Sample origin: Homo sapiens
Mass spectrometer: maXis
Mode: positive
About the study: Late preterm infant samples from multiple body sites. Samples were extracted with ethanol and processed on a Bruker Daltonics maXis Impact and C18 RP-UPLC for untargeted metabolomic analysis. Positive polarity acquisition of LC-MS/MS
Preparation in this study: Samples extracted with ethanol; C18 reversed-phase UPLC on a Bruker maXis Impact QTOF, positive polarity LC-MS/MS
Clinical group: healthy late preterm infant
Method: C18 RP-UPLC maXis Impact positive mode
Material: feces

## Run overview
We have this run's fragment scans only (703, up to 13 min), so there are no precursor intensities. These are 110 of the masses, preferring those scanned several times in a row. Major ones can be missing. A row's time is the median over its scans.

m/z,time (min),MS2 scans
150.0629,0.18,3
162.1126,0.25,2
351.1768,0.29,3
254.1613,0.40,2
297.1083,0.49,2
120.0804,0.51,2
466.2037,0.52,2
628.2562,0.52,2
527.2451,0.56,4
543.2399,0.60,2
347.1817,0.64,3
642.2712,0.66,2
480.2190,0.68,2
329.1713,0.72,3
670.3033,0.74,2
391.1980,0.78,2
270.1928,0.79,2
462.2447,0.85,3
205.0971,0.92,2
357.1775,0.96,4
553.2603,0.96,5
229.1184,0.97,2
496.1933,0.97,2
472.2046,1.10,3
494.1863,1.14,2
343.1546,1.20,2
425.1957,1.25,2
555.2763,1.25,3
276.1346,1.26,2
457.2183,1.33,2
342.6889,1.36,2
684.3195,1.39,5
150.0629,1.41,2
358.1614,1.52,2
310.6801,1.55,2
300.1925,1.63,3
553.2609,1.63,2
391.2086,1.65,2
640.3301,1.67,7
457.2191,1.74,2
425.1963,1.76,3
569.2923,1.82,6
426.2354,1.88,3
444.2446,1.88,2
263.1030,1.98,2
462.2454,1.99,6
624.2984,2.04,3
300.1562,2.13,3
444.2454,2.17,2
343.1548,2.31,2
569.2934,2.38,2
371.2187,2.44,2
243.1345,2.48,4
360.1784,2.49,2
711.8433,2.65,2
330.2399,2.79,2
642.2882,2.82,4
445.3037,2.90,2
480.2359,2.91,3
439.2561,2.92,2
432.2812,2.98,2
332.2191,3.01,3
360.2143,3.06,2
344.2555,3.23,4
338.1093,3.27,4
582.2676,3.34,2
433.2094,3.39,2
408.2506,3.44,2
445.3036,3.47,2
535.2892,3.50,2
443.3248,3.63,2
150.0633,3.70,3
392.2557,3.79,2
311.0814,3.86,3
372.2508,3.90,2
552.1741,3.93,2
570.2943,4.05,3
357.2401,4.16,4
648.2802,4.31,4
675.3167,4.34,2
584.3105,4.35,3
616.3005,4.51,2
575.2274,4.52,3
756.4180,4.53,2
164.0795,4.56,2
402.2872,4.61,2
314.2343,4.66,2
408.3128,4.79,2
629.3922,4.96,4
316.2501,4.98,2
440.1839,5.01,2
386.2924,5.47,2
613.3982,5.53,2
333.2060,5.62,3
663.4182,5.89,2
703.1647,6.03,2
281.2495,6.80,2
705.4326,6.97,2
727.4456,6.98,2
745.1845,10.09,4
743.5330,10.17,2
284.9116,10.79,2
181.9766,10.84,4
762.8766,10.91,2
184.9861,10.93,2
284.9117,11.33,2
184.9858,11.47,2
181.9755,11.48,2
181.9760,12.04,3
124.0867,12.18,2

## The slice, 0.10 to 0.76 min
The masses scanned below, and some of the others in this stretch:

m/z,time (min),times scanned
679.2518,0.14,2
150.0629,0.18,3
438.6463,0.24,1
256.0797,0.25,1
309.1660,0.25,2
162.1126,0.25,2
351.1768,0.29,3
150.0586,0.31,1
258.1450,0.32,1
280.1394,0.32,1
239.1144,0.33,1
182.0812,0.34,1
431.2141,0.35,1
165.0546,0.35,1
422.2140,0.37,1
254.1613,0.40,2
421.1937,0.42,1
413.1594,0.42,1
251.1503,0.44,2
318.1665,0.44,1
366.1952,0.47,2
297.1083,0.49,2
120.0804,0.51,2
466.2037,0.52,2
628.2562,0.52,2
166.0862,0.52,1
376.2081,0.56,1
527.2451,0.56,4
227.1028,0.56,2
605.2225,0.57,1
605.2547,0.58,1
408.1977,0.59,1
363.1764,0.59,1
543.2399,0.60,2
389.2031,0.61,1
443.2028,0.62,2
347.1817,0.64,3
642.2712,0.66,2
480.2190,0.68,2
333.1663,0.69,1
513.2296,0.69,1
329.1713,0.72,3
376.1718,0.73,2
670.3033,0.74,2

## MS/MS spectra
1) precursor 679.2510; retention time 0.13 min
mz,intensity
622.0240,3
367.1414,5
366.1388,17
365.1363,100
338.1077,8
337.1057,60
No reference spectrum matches. Tentative formulas, best first: C29H43O18+ 0.13.

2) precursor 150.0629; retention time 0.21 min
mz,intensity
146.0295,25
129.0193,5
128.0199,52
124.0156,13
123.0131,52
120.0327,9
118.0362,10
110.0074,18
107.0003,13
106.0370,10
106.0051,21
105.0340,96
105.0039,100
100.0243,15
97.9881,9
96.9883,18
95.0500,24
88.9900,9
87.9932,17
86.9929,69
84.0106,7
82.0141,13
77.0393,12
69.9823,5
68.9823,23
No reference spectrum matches. No confident formula. Neutral losses: C2H7N to 105.0039.

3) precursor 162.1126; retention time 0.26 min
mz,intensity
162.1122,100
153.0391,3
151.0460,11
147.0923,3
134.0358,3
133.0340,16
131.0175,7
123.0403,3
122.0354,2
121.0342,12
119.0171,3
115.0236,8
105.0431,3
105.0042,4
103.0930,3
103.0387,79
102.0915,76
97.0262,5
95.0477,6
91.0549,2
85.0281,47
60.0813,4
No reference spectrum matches. Tentative formulas, best first: C7H16NO3+ 0.62. If C7H16NO3+: fragment formulas: 103.0387 C4H7O3+, 102.0915 C5H12NO+, 95.0477 C6H7O+, 85.0281 C4H5O2+, 60.0813 C3H10N+. Neutral losses: C3H9N to 103.0387, C2H4O2 to 102.0915.

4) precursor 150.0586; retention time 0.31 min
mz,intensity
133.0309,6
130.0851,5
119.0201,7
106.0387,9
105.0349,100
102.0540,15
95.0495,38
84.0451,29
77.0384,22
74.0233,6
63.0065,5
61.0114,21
Composition C5H12NO2S+; not identified further. Some main peaks are unassigned, so the spectrum may be mixed.

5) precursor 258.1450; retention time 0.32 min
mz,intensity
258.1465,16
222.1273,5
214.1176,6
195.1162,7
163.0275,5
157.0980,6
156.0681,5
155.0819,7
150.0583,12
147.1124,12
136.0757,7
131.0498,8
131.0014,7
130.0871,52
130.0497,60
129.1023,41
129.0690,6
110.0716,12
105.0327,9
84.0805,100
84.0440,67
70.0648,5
Composition C11H20N3O4+; not identified further. Class: Carboxylic acids and derivatives.
Assigned peaks: m/z 70.0648 C4H8N+ loss of C7H12N2O4; m/z 84.0440 C4H6NO+ loss of C7H14N2O3; m/z 84.0805 C5H10N+ loss of C6H10N2O4; m/z 105.0327 C7H5O+; m/z 110.0716 C5H8N3+ loss of C6H12O4; m/z 129.0690 C10H9+; m/z 129.1023 C6H13N2O+ loss of C5H7NO3; m/z 130.0497 C5H8NO3+ loss of C6H12N2O; m/z 130.0871 C6H12NO2+ loss of C5H8N2O2; m/z 131.0498 C9H7O+; m/z 136.0757 C8H10NO+ loss of C3H10N2O3; m/z 147.1124 C6H15N2O2+ loss of C5H5NO2; m/z 155.0819 C7H11N2O2+ loss of C4H9NO2; m/z 157.0980 C7H13N2O2+ loss of C4H7NO2; m/z 214.1176 C9H16N3O3+ loss of C2H4O; m/z 258.1465 precursor

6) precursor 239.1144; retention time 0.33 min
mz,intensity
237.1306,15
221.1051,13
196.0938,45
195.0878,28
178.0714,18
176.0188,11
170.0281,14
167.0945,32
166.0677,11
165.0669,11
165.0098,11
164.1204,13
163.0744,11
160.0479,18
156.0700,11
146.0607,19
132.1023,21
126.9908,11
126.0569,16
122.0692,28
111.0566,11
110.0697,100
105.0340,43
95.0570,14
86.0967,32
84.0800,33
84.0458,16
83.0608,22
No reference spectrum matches. No confident formula. Neutral losses: C5H7NO3 to 110.0697. Low-mass fragments fit 126.0569 C6H8NO2+, 111.0566 C5H7N2O+, 86.0967 C5H12N+, 84.0800 C5H10N+, 84.0458 C4H6NO+, 83.0608 C4H7N2+.

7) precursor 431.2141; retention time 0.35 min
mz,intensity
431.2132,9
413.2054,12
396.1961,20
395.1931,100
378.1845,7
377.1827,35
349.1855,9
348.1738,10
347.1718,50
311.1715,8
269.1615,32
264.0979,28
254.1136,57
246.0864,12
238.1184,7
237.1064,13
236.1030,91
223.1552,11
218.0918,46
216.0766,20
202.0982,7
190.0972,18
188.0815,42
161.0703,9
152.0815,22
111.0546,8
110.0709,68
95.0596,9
Ion C18H31N4O8+, likely [M+H]+ of C18H30N4O8; structure open. Class: Carboxylic acids and derivatives.
Assigned peaks: m/z 95.0596 C5H7N2+; m/z 110.0709 C5H8N3+; m/z 111.0546 C5H7N2O+; m/z 152.0815 C7H10N3O+; m/z 161.0703 C9H9N2O+; m/z 188.0815 C10H10N3O+; m/z 190.0972 C10H12N3O+; m/z 202.0982 C11H12N3O+; m/z 216.0766 C11H10N3O2+; m/z 218.0918 C11H12N3O2+; m/z 236.1030 C11H14N3O3+ loss of C7H17NO5; m/z 238.1184 C11H16N3O3+ loss of C7H15NO5; m/z 254.1136 C11H16N3O4+ loss of C7H15NO4; m/z 269.1615 C12H21N4O3+ loss of C6H10O5; m/z 377.1827 C18H25N4O5+ loss of 3 H2O; m/z 395.1931 C18H27N4O6+ loss of 2 H2O; m/z 413.2054 C18H29N4O7+ loss of H2O; m/z 431.2132 precursor

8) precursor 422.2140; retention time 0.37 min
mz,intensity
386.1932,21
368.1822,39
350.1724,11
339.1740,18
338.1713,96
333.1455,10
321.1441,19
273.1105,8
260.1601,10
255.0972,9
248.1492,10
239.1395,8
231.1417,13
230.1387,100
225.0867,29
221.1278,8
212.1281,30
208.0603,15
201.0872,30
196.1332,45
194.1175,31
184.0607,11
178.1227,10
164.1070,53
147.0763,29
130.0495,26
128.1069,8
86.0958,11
Ion C17H32N3O9+, likely [M+H]+ of C17H31N3O9; structure open.
Assigned peaks: m/z 86.0958 C5H12N+; m/z 128.1069 C7H14NO+; m/z 130.0495 C5H8NO3+; m/z 147.0763 C5H11N2O3+; m/z 164.1070 C10H14NO+; m/z 178.1227 C11H16NO+; m/z 184.0607 C8H10NO4+; m/z 194.1175 C11H16NO2+; m/z 196.1332 C11H18NO2+; m/z 201.0872 C8H13N2O4+; m/z 208.0603 C10H10NO4+; m/z 212.1281 C11H18NO3+; m/z 221.1278 C12H17N2O2+; m/z 225.0867 C10H13N2O4+; m/z 230.1387 C11H20NO4+ loss of C6H12N2O5; m/z 239.1395 C12H19N2O3+ loss of C5H13NO6; m/z 248.1492 C11H22NO5+ loss of C6H10N2O4; m/z 260.1601 C11H22N3O4+ loss of C6H10O5; m/z 321.1441 C16H21N2O5+; m/z 333.1455 C17H21N2O5+; m/z 338.1713 C16H24N3O5+; m/z 350.1724 C17H24N3O5+; m/z 368.1822 C17H26N3O6+ loss of 3 H2O; m/z 386.1932 C17H28N3O7+ loss of 2 H2O

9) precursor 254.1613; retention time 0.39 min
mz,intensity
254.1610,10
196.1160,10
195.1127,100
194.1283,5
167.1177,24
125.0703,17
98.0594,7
Tentatively Verpacamide A, NC(N)=NCCCC1NC(=O)C2CCCN2C1=O or a related isomer (C11H19N5O2, [M+H]+). Class: Carboxylic acids and derivatives.
Assigned peaks: m/z 98.0594 C5H8NO+ loss of C6H12N4O; m/z 125.0703 C6H9N2O+ loss of C5H11N3O; m/z 167.1177 C9H15N2O+ loss of C2H5N3O; m/z 194.1283 C10H16N3O+ loss of CH4N2O; m/z 195.1127 C10H15N2O2+ loss of CH5N3; m/z 254.1610 precursor

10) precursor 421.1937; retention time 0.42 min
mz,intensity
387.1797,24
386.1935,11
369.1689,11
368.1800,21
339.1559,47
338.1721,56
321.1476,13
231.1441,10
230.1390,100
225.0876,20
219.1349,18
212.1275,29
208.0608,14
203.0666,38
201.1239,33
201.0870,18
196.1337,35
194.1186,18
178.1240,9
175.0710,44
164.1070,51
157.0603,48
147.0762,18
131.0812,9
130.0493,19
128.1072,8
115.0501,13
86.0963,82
Ion C16H29N4O9+, likely [M+H]+ of C16H28N4O9; structure open. Class: Polypeptides.
Assigned peaks: m/z 86.0963 C5H12N+; m/z 115.0501 C4H7N2O2+; m/z 128.1072 C7H14NO+; m/z 130.0493 C5H8NO3+; m/z 131.0812 C5H11N2O2+; m/z 147.0762 C5H11N2O3+; m/z 157.0603 C6H9N2O3+; m/z 164.1070 C10H14NO+; m/z 175.0710 C6H11N2O4+; m/z 178.1240 C11H16NO+; m/z 194.1186 C11H16NO2+; m/z 196.1337 C11H18NO2+; m/z 201.0870 C8H13N2O4+; m/z 201.1239 C9H17N2O3+; m/z 203.0666 C7H11N2O5+; m/z 208.0608 C10H10NO4+; m/z 212.1275 C11H18NO3+; m/z 219.1349 C9H19N2O4+; m/z 225.0876 C10H13N2O4+ loss of C6H16N2O5; m/z 230.1390 C11H20NO4+ loss of C5H9N3O5

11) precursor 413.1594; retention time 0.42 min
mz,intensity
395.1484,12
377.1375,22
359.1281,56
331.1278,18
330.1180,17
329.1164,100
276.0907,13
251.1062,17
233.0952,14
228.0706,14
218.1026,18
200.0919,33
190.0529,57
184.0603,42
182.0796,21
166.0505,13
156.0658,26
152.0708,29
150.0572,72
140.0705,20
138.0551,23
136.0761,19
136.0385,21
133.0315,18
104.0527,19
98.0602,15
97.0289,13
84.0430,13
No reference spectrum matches. Tentative formulas, best first: C19H29N2O4S2+ 0.16. Neutral losses: 2 H2O to 377.1375, 3 H2O to 359.1281, C6H10O5 to 251.1062, C6H12O6 to 233.0952.

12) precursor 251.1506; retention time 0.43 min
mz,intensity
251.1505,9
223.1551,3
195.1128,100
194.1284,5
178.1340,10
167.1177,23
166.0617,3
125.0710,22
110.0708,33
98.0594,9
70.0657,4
Ion C12H19N4O2+, likely [M+H]+ of C12H18N4O2; structure open. Class: Carboxylic acids and derivatives.
Assigned peaks: m/z 98.0594 C5H8NO+ loss of C7H11N3O; m/z 110.0708 C5H8N3+ loss of C7H11NO2; m/z 125.0710 C6H9N2O+ loss of C6H10N2O; m/z 167.1177 C9H15N2O+ loss of C3H4N2O; m/z 178.1340 C10H16N3+ loss of C2H3NO2; m/z 194.1284 C10H16N3O+ loss of C2H3NO; m/z 195.1128 C10H15N2O2+ loss of C2H4N2; m/z 251.1505 precursor
Ranked candidates for C12H18N4O2 [M+H]+: Cyclo(histidyl-leucyl), CC(C)CC1NC(=O)C(Cc2cnc[nH]2)NC1=O 0.37; not listed 0.63

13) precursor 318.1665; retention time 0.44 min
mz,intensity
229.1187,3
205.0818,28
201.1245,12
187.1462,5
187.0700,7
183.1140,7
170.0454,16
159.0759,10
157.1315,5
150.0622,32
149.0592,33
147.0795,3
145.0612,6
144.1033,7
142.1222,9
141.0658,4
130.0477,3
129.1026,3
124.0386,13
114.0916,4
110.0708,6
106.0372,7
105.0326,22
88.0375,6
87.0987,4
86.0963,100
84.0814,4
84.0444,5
Ion C13H24N3O6+, likely [M+H]+ of C13H23N3O6; structure open.
Assigned peaks: m/z 84.0444 C4H6NO+; m/z 84.0814 C5H10N+; m/z 86.0963 C5H12N+; m/z 105.0326 C7H5O+; m/z 110.0708 C5H8N3+; m/z 114.0916 C6H12NO+; m/z 124.0386 C6H6NO2+ loss of C7H18N2O4; m/z 142.1222 C8H16NO+ loss of C5H8N2O5; m/z 144.1033 C7H14NO2+ loss of C6H10N2O4; m/z 145.0612 C5H9N2O3+ loss of C8H15NO3; m/z 149.0592 C9H9O2+; m/z 159.0759 C6H11N2O3+ loss of C7H13NO3; m/z 170.0454 C7H8NO4+ loss of C6H16N2O2; m/z 183.1140 C9H15N2O2+ loss of C4H9NO4; m/z 187.0700 C7H11N2O4+ loss of C6H13NO2; m/z 187.1462 C9H19N2O2+ loss of C4H5NO4; m/z 201.1245 C9H17N2O3+ loss of C4H7NO3; m/z 205.0818 C7H13N2O5+ loss of C6H11NO
Ranked candidates for C13H23N3O6 [M+H]+: Ile-Asp-Ala, CCC(C)C(N)C(=O)NC(CC(=O)O)C(=O)NC(C)C(=O)O 0.30; Leu-Asp-Ala, CC(C)CC(N)C(=O)NC(CC(=O)O)C(=O)NC(C)C(=O)O 0.12; not listed 0.58

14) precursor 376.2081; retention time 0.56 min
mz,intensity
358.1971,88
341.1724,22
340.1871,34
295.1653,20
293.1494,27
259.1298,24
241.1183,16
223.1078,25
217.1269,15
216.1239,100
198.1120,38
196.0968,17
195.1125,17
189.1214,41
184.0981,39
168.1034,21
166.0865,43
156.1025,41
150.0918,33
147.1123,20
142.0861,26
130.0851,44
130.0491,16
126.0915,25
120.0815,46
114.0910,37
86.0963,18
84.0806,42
Tentative composition C16H30N3O7+.
Assigned peaks: m/z 84.0806 C5H10N+; m/z 86.0963 C5H12N+; m/z 114.0910 C6H12NO+; m/z 120.0815 C8H10N+; m/z 126.0915 C7H12NO+; m/z 130.0491 C5H8NO3+; m/z 130.0851 C6H12NO2+; m/z 142.0861 C7H12NO2+; m/z 147.1123 C6H15N2O2+; m/z 150.0918 C9H12NO+; m/z 156.1025 C8H14NO2+; m/z 166.0865 C9H12NO2+; m/z 168.1034 C9H14NO2+; m/z 184.0981 C9H14NO3+ loss of C7H16N2O4; m/z 195.1125 C10H15N2O2+ loss of C6H15NO5; m/z 196.0968 C10H14NO3+ loss of C6H16N2O4; m/z 198.1120 C10H16NO3+ loss of C6H14N2O4; m/z 216.1239 C10H18NO4+ loss of C6H12N2O3; m/z 241.1183 C11H17N2O4+ loss of C5H13NO3; m/z 259.1298 C11H19N2O5+ loss of C5H11NO2; m/z 293.1494 C15H21N2O4+; m/z 295.1653 C15H23N2O4+; m/z 340.1871 C16H26N3O5+ loss of 2 H2O; m/z 341.1724 C16H25N2O6+ loss of H2O + NH3; m/z 358.1971 C16H28N3O6+ loss of H2O

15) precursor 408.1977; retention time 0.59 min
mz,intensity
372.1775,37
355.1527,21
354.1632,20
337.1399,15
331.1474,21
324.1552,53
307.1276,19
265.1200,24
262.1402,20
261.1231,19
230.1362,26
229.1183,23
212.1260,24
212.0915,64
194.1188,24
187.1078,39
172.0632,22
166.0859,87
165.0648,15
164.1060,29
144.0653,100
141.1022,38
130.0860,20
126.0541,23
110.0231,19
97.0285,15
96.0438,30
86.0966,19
Ion C16H30N3O9+, likely [M+H]+ of C16H29N3O9; structure open.
Assigned peaks: m/z 86.0966 C5H12N+; m/z 96.0438 C5H6NO+; m/z 97.0285 C5H5O2+; m/z 110.0231 C5H4NO2+; m/z 126.0541 C6H8NO2+; m/z 130.0860 C6H12NO2+; m/z 141.1022 C7H13N2O+; m/z 144.0653 C6H10NO3+; m/z 164.1060 C10H14NO+; m/z 165.0648 C8H9N2O2+; m/z 166.0859 C9H12NO2+; m/z 187.1078 C8H15N2O3+; m/z 194.1188 C11H16NO2+; m/z 212.0915 C10H14NO4+ loss of C6H16N2O5; m/z 212.1260 C6H18N3O5+ loss of C10H12O4; m/z 229.1183 C10H17N2O4+ loss of C6H13NO5; m/z 261.1231 C14H17N2O3+; m/z 262.1402 C10H20N3O5+ loss of C6H10O4; m/z 265.1200 C13H17N2O4+; m/z 307.1276 C15H19N2O5+; m/z 324.1552 C15H22N3O5+; m/z 331.1474 C14H23N2O7+ loss of C2H7NO2; m/z 337.1399 C16H21N2O6+; m/z 355.1527 C16H23N2O7+ loss of 2 H2O + NH3; m/z 372.1775 C16H26N3O7+ loss of 2 H2O

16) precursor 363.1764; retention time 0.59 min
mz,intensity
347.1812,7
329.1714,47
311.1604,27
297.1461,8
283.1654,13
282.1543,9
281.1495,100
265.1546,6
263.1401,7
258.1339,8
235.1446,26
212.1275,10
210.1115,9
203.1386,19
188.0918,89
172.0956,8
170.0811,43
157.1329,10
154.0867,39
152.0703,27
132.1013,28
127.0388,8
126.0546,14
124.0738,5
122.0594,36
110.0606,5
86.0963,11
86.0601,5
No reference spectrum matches. Tentative formulas, best first: C15H27N2O8+ 0.12. Low-mass fragments fit 86.0963 C5H12N+, 86.0601 C4H8NO+.

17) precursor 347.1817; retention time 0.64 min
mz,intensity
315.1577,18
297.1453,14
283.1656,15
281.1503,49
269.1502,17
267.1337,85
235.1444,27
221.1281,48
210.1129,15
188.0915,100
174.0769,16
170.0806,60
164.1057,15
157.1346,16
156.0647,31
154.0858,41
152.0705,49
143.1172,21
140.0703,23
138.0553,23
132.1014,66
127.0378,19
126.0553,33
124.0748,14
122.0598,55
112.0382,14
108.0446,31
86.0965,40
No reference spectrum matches. Tentative formulas, best first: C15H27N2O7+ 0.48. Neutral losses: CH2O2 + H2O to 283.1656. Low-mass fragments fit 86.0965 C5H12N+.

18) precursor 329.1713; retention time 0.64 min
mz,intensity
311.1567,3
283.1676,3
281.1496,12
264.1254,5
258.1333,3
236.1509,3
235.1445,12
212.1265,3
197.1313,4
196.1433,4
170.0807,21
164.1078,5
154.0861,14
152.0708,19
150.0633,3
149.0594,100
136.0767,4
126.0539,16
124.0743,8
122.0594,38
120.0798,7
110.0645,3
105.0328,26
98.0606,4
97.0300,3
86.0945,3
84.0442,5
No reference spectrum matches. Tentative formulas, best first: C15H25N2O6+ 0.81. The first would be C15H24N2O6 as [M+H]+. If C15H25N2O6+: peaks explained: 281.1496 C14H21N2O4+, 264.1254 C14H18NO4+, 235.1445 C13H19N2O2+, 170.0807 C8H12NO3+, 164.1078 C10H14NO+, 154.0861 C8H12NO2+, 152.0708 C8H10NO2+, 149.0594 C9H9O2+, 126.0539 C6H8NO2+, 124.0743 C7H10NO+, 122.0594 C7H8NO+, 120.0798 C8H10N+, 105.0328 C7H5O+, 84.0442 C4H6NO+.

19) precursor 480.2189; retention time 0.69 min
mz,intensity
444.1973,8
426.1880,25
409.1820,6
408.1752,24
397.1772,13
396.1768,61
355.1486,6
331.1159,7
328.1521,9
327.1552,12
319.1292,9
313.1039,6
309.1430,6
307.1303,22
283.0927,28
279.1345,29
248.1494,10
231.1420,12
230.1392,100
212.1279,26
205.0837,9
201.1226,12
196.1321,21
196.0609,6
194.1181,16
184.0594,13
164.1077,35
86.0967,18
Ion C19H34N3O11+, likely [M+H]+ of C19H33N3O11; structure open.
Assigned peaks: m/z 86.0967 C5H12N+; m/z 164.1077 C10H14NO+; m/z 184.0594 C8H10NO4+; m/z 194.1181 C11H16NO2+; m/z 196.0609 C9H10NO4+; m/z 196.1321 C11H18NO2+; m/z 201.1226 C9H17N2O3+; m/z 205.0837 C7H13N2O5+; m/z 212.1279 C11H18NO3+; m/z 230.1392 C11H20NO4+; m/z 248.1494 C11H22NO5+; m/z 319.1292 C16H19N2O5+; m/z 327.1552 C15H23N2O6+ loss of C4H11NO5; m/z 328.1521 C14H22N3O6+ loss of C5H12O5; m/z 355.1486 C16H23N2O7+; m/z 396.1768 C18H26N3O7+; m/z 408.1752 C19H26N3O7+; m/z 409.1820 C16H29N2O10+ loss of C3H5NO; m/z 426.1880 C19H28N3O8+ loss of 3 H2O; m/z 444.1973 C19H30N3O9+ loss of 2 H2O

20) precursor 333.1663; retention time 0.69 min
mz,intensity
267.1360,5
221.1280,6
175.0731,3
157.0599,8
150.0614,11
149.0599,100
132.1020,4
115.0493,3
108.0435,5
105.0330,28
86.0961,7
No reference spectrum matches. Tentative formulas, best first: C14H25N2O7+ 0.26. Low-mass fragments fit 86.0961 C5H12N+.

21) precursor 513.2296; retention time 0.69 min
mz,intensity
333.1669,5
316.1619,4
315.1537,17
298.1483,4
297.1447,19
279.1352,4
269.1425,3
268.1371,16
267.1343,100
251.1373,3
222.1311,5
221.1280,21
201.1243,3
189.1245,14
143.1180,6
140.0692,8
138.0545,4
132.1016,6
Ion C20H37N2O13+, likely [M+H]+ of C20H36N2O13; structure open.
Assigned peaks: m/z 132.1016 C6H14NO2+; m/z 140.0692 C7H10NO2+; m/z 143.1180 C7H15N2O+; m/z 189.1245 C8H17N2O3+; m/z 221.1280 C12H17N2O2+; m/z 267.1343 C13H19N2O4+; m/z 315.1537 C14H23N2O6+ loss of C6H14O7; m/z 333.1669 C14H25N2O7+ loss of C6H12O6

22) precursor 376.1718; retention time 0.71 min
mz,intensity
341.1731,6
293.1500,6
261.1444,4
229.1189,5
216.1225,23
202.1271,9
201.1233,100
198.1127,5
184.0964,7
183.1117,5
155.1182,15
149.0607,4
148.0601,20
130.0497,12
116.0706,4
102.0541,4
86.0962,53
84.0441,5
Ion C15H26N3O8+, likely [M+H]+ of C15H25N3O8; structure open.
Assigned peaks: m/z 84.0441 C4H6NO+; m/z 86.0962 C5H12N+; m/z 130.0497 C5H8NO3+; m/z 148.0601 C5H10NO4+; m/z 155.1182 C8H15N2O+; m/z 183.1117 C9H15N2O2+ loss of C6H11NO6; m/z 184.0964 C9H14NO3+ loss of C6H12N2O5; m/z 198.1127 C10H16NO3+ loss of C5H10N2O5; m/z 201.1233 C9H17N2O3+ loss of C6H9NO5; m/z 216.1225 C10H18NO4+ loss of C5H8N2O4; m/z 229.1189 C10H17N2O4+ loss of C5H9NO4; m/z 261.1444 C11H21N2O5+ loss of C4H5NO3
Ranked candidates for C15H25N3O8 [M+H]+: Asp-Ile-Glu, CCC(C)C(NC(=O)C(N)CC(=O)O)C(=O)NC(CCC(=O)O)C(=O)O 0.11; Asp-Leu-Glu, CC(C)CC(NC(=O)C(N)CC(=O)O)C(=O)NC(CCC(=O)O)C(=O)O 0.09; CC(C)CC(NC(=O)CC(N)C(=O)O)C(=O)NC(CCC(=O)O)C(=O)O (in silico) 0.04; not listed 0.76

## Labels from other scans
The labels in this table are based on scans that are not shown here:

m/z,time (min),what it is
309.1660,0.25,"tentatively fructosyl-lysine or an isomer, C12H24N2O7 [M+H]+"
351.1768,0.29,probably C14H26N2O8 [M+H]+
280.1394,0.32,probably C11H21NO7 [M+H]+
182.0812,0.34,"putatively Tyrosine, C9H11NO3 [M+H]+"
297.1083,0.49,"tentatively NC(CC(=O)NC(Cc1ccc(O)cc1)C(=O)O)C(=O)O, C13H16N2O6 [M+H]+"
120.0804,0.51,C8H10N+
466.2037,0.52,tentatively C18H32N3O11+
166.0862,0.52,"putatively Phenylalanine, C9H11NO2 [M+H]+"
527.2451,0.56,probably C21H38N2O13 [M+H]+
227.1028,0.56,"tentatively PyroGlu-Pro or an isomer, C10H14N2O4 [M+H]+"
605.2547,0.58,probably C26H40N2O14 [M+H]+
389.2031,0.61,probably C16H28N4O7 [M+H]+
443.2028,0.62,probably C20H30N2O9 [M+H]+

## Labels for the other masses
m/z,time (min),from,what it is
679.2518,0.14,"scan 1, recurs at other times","not assigned (perhaps background, or a peak's tail)"
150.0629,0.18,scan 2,not assigned
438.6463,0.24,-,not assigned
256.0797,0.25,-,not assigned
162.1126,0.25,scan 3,not assigned
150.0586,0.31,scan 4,probably C5H12NO2S+ (the spectrum may be mixed)
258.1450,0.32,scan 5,C11H20N3O4+
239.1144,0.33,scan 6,not assigned
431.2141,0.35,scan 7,probably C18H30N4O8 [M+H]+
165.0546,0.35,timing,probably [M+H-NH3]+ of the molecule that gives 182.0812 (putatively Tyrosine)
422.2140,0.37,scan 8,probably C17H31N3O9 [M+H]+
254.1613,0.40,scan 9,"tentatively Verpacamide A or an isomer, C11H19N5O2 [M+H]+"
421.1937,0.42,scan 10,probably C16H28N4O9 [M+H]+
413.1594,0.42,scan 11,not assigned
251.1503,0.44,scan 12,probably C12H18N4O2 [M+H]+
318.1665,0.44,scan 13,probably C13H23N3O6 [M+H]+
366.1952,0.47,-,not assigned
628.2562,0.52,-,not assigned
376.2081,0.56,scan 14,tentatively C16H30N3O7+
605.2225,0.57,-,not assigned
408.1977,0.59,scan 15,probably C16H29N3O9 [M+H]+
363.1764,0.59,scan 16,not assigned
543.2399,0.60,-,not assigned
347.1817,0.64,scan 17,not assigned
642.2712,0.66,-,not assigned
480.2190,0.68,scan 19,probably C19H33N3O11 [M+H]+
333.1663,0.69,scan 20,not assigned
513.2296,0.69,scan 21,probably C20H36N2O13 [M+H]+
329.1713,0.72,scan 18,not assigned
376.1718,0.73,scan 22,probably C15H25N3O8 [M+H]+
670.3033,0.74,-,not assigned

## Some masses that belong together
- At 0.34 min, 2 masses probably come from one molecule, putatively Tyrosine (C9H11NO3): 182.0812 [M+H]+ and 165.0546 [M+H-NH3]+.